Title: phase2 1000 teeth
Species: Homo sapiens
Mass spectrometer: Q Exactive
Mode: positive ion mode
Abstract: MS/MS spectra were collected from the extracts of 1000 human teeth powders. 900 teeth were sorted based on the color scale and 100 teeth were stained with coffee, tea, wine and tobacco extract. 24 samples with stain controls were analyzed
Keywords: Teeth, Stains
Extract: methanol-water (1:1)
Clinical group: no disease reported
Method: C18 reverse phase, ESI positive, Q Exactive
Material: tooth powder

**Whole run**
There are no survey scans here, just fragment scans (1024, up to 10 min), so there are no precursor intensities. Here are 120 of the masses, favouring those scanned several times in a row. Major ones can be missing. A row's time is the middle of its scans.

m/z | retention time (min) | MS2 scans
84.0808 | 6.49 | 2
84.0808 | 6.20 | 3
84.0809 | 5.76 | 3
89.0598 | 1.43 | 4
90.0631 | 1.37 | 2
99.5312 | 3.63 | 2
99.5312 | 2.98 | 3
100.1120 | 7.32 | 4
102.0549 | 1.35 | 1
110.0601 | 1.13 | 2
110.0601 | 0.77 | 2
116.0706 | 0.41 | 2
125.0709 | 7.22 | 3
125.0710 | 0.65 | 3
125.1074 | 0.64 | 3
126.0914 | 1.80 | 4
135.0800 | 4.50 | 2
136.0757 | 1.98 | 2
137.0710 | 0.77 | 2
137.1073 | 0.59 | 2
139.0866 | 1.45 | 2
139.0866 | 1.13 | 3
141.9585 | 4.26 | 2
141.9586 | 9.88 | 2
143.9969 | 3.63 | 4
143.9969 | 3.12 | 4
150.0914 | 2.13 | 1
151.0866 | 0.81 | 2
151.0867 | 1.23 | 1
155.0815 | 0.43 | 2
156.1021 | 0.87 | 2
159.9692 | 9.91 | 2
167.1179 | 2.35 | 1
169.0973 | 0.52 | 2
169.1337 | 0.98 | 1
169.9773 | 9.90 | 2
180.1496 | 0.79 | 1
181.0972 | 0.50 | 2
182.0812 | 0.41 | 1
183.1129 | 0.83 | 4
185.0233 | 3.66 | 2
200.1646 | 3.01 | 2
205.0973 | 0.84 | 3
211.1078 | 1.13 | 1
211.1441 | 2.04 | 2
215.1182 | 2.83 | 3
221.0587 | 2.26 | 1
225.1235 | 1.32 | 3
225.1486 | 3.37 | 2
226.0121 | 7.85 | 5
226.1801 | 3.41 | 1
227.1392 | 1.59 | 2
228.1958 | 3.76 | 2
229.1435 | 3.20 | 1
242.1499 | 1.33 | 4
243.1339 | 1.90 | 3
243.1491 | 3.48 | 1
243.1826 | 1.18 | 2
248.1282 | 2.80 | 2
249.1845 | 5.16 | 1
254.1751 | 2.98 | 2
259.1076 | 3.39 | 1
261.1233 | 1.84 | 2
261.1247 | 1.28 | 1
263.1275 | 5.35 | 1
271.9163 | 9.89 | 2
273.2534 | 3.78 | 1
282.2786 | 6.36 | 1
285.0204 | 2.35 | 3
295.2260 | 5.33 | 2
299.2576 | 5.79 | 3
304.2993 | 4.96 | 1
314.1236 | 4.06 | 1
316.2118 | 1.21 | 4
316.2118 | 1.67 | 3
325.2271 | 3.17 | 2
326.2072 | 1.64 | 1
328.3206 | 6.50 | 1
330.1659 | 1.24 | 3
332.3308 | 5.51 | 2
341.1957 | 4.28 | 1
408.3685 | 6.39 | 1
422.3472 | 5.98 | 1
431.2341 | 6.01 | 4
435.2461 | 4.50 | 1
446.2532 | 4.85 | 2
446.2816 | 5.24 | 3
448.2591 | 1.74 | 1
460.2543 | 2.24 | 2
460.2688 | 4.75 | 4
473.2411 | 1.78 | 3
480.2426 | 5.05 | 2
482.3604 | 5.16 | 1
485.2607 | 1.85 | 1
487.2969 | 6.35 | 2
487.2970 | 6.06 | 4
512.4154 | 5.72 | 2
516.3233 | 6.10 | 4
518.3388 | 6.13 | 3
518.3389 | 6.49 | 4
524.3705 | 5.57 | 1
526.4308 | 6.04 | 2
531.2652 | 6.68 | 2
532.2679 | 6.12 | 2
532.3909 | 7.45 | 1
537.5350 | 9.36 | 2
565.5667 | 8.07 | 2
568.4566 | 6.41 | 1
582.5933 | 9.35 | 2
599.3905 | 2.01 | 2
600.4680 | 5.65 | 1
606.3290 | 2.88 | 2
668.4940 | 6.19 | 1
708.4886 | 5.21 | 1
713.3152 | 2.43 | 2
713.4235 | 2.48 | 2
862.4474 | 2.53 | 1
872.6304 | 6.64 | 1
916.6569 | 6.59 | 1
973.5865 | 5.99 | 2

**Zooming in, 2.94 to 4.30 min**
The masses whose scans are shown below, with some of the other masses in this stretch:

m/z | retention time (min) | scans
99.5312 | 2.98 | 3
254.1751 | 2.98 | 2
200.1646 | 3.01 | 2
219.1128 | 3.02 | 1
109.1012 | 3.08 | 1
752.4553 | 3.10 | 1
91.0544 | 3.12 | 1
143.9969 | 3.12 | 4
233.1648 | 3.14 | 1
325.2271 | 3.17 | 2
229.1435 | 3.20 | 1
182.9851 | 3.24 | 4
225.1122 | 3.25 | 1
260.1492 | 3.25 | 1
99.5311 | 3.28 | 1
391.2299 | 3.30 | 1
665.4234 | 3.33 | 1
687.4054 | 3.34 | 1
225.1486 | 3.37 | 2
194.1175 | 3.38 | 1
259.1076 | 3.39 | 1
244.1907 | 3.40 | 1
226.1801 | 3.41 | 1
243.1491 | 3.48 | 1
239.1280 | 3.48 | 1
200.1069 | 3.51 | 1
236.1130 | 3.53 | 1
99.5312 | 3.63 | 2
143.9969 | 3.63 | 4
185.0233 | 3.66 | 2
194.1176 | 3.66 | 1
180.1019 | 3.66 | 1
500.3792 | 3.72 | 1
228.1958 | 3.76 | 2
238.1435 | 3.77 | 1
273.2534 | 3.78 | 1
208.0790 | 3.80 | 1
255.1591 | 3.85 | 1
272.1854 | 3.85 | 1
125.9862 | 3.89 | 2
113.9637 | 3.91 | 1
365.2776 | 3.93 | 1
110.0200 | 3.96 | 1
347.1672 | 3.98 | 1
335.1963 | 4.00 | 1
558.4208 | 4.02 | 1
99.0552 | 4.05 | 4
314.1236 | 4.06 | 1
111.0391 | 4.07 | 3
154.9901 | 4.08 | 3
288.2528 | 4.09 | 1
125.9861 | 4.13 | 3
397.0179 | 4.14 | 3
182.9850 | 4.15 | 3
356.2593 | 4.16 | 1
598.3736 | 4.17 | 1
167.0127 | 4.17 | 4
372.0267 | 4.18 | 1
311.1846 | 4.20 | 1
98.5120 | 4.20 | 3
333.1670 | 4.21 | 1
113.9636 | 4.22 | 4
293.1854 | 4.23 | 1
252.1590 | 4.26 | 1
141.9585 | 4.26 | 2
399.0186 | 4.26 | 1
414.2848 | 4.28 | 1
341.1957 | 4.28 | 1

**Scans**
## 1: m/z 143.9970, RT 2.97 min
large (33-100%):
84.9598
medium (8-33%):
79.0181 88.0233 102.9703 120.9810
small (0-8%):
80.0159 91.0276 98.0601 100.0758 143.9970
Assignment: Probably not a sample metabolite as such: calcium adduct ion, CaC3H6NO3+.

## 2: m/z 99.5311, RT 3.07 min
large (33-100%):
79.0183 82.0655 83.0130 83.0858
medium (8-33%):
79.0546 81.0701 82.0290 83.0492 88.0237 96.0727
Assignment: No confident match or formula.

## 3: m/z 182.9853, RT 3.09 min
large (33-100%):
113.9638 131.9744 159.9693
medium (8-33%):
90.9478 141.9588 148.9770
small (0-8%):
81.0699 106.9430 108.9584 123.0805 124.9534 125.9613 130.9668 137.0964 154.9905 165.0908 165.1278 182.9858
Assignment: Likely inorganic or metal-containing ion.

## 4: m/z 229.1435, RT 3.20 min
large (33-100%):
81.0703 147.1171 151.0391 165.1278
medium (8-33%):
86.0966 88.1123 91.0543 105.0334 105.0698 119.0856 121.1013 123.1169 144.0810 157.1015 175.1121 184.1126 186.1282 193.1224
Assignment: Neutral losses: 2 H2O to 193.1224, 3 H2O to 175.1121, CH2O2 + H2O to 165.1278. Fragments with one fitting formula: 165.1278 C11H17O+, 123.1169 C9H15+, 121.1013 C9H13+, 88.1123 C5H14N+, 81.0703 C6H9+.

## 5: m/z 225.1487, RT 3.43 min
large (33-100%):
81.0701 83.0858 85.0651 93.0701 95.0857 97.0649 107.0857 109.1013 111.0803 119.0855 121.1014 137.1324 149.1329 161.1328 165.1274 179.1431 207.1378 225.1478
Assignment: Neutral losses: H2O to 207.1378, CH2O2 to 179.1431, C2H4O2 to 165.1274, CH2O2 + H2O to 161.1328. Fragments with one fitting formula: 161.1328 C12H17+, 137.1324 C10H17+, 97.0649 C6H9O+, 95.0857 C7H11+, 81.0701 C6H9+.

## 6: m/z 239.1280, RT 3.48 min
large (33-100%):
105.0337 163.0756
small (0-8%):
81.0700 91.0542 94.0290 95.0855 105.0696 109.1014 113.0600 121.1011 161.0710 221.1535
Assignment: Ranked ion formulas (unconfirmed): C13H19O4+, score 0.61. The first would be C13H18O4 as [M+H]+. Fragments with one fitting formula: 95.0855 C7H11+.

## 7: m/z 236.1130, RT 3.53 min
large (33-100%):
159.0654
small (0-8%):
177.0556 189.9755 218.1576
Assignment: Tentatively triacetin, CC(=O)OCC(COC(C)=O)OC(C)=O (C9H14O6, [M+NH4]+).
Structure candidates for C9H14O6 [M+NH4]+, most likely first:
- 0.53 triacetin, CC(=O)OCC(COC(C)=O)OC(C)=O
- 0.47 other

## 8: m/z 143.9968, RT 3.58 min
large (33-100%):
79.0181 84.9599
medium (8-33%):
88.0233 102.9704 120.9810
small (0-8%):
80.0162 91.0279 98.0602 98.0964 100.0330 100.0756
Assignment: Probably not a sample metabolite as such: calcium adduct ion, CaC3H6NO3+.

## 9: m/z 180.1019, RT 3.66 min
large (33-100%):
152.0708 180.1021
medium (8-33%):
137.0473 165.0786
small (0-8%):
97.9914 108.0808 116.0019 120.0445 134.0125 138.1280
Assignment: Tentatively ethyl 4-(methylamino)benzoate, CCOC(=O)c1ccc(NC)cc1 (C10H13NO2, [M+H]+).
Structure candidates for C10H13NO2 [M+H]+, most likely first:
- 0.54 ethyl 4-(methylamino)benzoate, CCOC(=O)c1ccc(NC)cc1
- 0.46 other

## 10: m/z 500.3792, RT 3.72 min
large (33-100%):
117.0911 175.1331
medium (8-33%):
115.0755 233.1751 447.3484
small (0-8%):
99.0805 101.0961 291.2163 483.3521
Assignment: [M+NH4]+ of C24H50O9, probably PPG (8), CC(O)COC(C)COC(C)COC(C)COC(C)COC(C)COC(C)COC(C)CO.
Structure candidates for C24H50O9 [M+NH4]+, most likely first:
- 0.77 PPG (8), CC(O)COC(C)COC(C)COC(C)COC(C)COC(C)COC(C)COC(C)CO
- 0.05 OCCCOCCCOCCCOCCCOCCCOCCCOCCCOCCCO
- 0.04 CC(O)COC(C)COC(C)COC(C)COCC(C)OCC(C)OCC(C)OCC(C)O
- 0.14 other

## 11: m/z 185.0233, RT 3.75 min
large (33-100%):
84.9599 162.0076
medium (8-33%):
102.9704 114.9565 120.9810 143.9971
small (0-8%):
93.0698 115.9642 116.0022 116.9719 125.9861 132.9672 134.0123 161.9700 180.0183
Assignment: Probably not a sample metabolite as such: calcium adduct ion, CaC5H9N2O3+.

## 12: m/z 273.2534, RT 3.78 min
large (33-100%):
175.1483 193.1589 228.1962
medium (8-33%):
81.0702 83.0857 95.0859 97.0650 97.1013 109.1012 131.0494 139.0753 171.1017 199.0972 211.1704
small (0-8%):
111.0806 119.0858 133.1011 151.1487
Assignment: Neutral losses: C2H7N to 228.1962. Fragments with one fitting formula: 109.1012 C8H13+, 97.1013 C7H13+, 83.0857 C6H11+.

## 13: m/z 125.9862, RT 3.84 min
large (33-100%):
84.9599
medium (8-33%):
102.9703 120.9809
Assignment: Probably not a sample metabolite as such: calcium adduct ion, CaC3H4NO2+.

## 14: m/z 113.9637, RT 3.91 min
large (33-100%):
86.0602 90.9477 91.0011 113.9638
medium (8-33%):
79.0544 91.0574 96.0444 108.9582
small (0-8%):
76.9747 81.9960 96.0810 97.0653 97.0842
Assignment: Not annotated.

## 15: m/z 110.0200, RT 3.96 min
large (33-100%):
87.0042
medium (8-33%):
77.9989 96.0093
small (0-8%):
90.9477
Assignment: Likely inorganic or metal-containing ion. A better scan would help confirm this.

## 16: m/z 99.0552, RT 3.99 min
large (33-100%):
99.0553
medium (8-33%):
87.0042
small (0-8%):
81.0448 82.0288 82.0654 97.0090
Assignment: The ion is C4H7N2O+. A better scan would help confirm this.

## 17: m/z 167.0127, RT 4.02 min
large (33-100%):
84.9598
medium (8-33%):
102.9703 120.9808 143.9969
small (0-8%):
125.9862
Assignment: Likely inorganic or metal-containing ion.

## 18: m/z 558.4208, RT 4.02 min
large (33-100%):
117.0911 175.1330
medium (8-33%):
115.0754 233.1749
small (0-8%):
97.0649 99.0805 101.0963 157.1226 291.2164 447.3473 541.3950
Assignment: Tentatively PPG (9), CC(O)COC(C)COC(C)COC(C)COC(C)COC(C)COC(C)COC(C)COC(C)CO (C27H56O10, [M+NH4]+). Likely class: Organooxygen compounds.
Structure candidates for C27H56O10 [M+NH4]+, most likely first:
- 0.67 PPG (9), CC(O)COC(C)COC(C)COC(C)COC(C)COC(C)COC(C)COC(C)COC(C)CO
- 0.33 other

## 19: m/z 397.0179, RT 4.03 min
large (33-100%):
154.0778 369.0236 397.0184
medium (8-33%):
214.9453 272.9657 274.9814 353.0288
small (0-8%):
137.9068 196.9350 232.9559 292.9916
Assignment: Ranked ion formulas (unconfirmed): C19H14BrN2O3+, score 0.14. Neutral losses: CO to 369.0236, CO2 to 353.0288.

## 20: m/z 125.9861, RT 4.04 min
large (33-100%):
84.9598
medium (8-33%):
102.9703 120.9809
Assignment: Probably not a sample metabolite as such: calcium adduct ion, CaC3H4NO2+.

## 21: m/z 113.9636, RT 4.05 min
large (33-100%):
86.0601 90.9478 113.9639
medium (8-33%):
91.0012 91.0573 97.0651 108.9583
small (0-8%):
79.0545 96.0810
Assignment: No confident match or formula.

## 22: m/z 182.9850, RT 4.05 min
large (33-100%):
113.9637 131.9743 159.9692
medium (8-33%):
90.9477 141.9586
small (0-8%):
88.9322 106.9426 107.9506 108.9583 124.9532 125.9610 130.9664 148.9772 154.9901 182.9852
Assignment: Probably not a sample metabolite as such: iron adduct ion, FeC5H7N2O2+.

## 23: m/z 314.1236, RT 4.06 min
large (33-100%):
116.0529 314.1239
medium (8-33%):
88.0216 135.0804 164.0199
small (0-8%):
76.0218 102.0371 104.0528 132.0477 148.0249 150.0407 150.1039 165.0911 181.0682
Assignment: Ranked ion formulas (unconfirmed): C15H24NO2S2+, score 0.70. The first would be C15H23NO2S2 as [M+H]+.

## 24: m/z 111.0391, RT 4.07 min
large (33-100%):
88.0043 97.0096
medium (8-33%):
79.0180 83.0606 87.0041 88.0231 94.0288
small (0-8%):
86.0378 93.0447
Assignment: Unassigned.

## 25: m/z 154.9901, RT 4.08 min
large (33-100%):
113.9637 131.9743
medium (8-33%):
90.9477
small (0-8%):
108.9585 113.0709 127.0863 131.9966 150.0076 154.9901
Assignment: Likely inorganic or metal-containing ion.

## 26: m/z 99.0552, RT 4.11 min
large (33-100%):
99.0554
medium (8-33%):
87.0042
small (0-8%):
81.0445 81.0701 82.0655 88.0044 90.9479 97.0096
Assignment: C4H7N2O+; most likely C4H6N2O as [M+H]+. No structure assigned.

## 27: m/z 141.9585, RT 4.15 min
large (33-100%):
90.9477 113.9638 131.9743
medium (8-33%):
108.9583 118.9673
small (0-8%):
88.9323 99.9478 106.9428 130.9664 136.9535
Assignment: Likely inorganic or metal-containing ion.

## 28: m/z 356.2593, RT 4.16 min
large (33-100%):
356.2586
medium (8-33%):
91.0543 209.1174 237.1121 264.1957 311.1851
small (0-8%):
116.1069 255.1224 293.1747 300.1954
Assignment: Best ion formula, uncertain: C23H34NO2+. A better scan would help confirm this.

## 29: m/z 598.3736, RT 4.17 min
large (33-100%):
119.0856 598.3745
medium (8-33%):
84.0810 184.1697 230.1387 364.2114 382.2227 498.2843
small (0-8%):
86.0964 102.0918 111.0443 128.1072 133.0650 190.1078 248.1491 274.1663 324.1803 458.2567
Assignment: Ranked ion formulas (unconfirmed): C35H52NO7+, score 0.74. Fragments with one fitting formula: 128.1072 C7H14NO+, 119.0856 C9H11+, 111.0443 C6H7O2+, 102.0918 C5H12NO+, 84.0810 C5H10N+. Commonly read as 84.0810 (lysine or pipecolate immonium), though other structures fit.

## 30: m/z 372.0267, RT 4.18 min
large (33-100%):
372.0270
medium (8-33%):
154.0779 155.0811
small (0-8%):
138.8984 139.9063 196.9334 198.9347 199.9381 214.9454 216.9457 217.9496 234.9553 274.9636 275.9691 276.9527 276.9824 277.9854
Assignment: Likely inorganic or metal-containing ion.

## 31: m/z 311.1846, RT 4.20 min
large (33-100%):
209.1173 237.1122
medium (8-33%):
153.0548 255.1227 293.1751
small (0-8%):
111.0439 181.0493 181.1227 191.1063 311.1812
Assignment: Best ion formula, uncertain: C17H27O5+.

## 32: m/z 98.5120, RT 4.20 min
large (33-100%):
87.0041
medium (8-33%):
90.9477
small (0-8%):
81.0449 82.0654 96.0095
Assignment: Unknown.

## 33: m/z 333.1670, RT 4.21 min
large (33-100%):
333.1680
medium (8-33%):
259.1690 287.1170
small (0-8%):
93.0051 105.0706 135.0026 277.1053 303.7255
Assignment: Best ion formula, uncertain: C17H26NaO5+. A better scan would help confirm this.

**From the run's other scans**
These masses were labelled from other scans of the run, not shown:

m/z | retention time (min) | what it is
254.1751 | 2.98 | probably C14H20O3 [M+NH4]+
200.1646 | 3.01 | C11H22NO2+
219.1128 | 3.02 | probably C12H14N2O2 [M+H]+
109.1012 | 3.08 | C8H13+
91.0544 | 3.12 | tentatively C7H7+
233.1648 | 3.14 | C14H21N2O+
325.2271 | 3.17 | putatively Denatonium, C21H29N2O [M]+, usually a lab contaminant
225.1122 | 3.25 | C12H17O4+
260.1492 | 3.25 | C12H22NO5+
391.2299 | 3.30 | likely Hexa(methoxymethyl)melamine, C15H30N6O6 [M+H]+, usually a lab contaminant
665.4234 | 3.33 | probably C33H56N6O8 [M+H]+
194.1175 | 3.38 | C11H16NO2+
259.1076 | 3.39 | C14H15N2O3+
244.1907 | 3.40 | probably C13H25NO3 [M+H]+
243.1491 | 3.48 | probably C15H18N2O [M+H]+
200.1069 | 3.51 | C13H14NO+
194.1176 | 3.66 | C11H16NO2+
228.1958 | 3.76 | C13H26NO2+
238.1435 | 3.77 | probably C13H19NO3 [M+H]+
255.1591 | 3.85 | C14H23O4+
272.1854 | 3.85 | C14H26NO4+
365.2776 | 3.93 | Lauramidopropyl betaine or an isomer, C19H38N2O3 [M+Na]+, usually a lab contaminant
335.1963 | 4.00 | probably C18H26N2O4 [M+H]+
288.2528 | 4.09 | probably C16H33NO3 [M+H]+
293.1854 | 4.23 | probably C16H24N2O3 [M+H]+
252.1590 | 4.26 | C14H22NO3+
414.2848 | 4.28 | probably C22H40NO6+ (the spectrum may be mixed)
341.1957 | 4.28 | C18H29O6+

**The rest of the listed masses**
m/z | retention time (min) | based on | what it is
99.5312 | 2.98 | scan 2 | not assigned
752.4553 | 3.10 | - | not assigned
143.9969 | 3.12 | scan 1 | probably a calcium adduct ion
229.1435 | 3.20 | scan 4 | not assigned
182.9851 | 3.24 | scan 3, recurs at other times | probably an inorganic or metal-containing ion (perhaps background, or a peak's tail)
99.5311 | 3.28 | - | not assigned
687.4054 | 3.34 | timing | probably [M+Na]+ of the molecule that gives 665.4234 (C33H56N6O8)
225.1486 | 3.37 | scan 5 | not assigned
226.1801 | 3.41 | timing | probably [M+H-H2O]+ of the molecule that gives 244.1907 (C13H25NO3)
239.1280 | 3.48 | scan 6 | not assigned
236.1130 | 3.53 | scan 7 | tentatively triacetin, C9H14O6 [M+NH4]+
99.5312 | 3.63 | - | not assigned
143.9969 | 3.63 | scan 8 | probably a calcium adduct ion
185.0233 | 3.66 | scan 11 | probably a calcium adduct ion
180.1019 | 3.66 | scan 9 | tentatively ethyl 4-(methylamino)benzoate, C10H13NO2 [M+H]+
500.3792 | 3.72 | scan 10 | likely PPG (8), C24H50O9 [M+NH4]+, usually a lab contaminant
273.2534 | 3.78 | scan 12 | not assigned
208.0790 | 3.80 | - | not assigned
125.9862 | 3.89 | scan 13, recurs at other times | probably a calcium adduct ion (perhaps background, or a peak's tail)
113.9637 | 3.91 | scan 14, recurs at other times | not assigned (perhaps background, or a peak's tail)
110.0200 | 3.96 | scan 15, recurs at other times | probably an inorganic or metal-containing ion (perhaps background, or a peak's tail)
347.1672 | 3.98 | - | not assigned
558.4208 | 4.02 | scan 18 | tentatively PPG (9), C27H56O10 [M+NH4]+, usually a lab contaminant
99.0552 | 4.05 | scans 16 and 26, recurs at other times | probably C4H6N2O [M+H]+ (perhaps background, or a peak's tail)
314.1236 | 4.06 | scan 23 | not assigned
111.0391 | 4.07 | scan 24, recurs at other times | not assigned (perhaps background, or a peak's tail)
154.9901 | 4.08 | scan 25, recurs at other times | probably an inorganic or metal-containing ion (perhaps background, or a peak's tail)
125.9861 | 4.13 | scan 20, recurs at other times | probably a calcium adduct ion (perhaps background, or a peak's tail)
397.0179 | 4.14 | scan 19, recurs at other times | not assigned (perhaps background, or a peak's tail)
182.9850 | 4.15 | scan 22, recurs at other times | probably an iron adduct ion (perhaps background, or a peak's tail)
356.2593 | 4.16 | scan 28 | tentatively C23H34NO2+
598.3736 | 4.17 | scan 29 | not assigned
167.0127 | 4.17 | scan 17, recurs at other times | probably an inorganic or metal-containing ion (perhaps background, or a peak's tail)
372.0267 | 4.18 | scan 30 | probably an inorganic or metal-containing ion
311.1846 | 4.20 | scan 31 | tentatively C17H27O5+
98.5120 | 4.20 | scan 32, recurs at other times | not assigned (perhaps background, or a peak's tail)
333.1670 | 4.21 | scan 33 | tentatively C17H26NaO5+
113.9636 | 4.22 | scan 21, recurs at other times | not assigned (perhaps background, or a peak's tail)
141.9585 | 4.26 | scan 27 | probably an inorganic or metal-containing ion
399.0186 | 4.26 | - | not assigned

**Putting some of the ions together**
- At 3.33 min, 2 masses probably come from one molecule, C33H56N6O8: 665.4234 [M+H]+ and 687.4054 [M+Na]+.
- At 3.40 min, 2 masses probably come from one molecule, C13H25NO3: 244.1907 [M+H]+ and 226.1801 [M+H-H2O]+.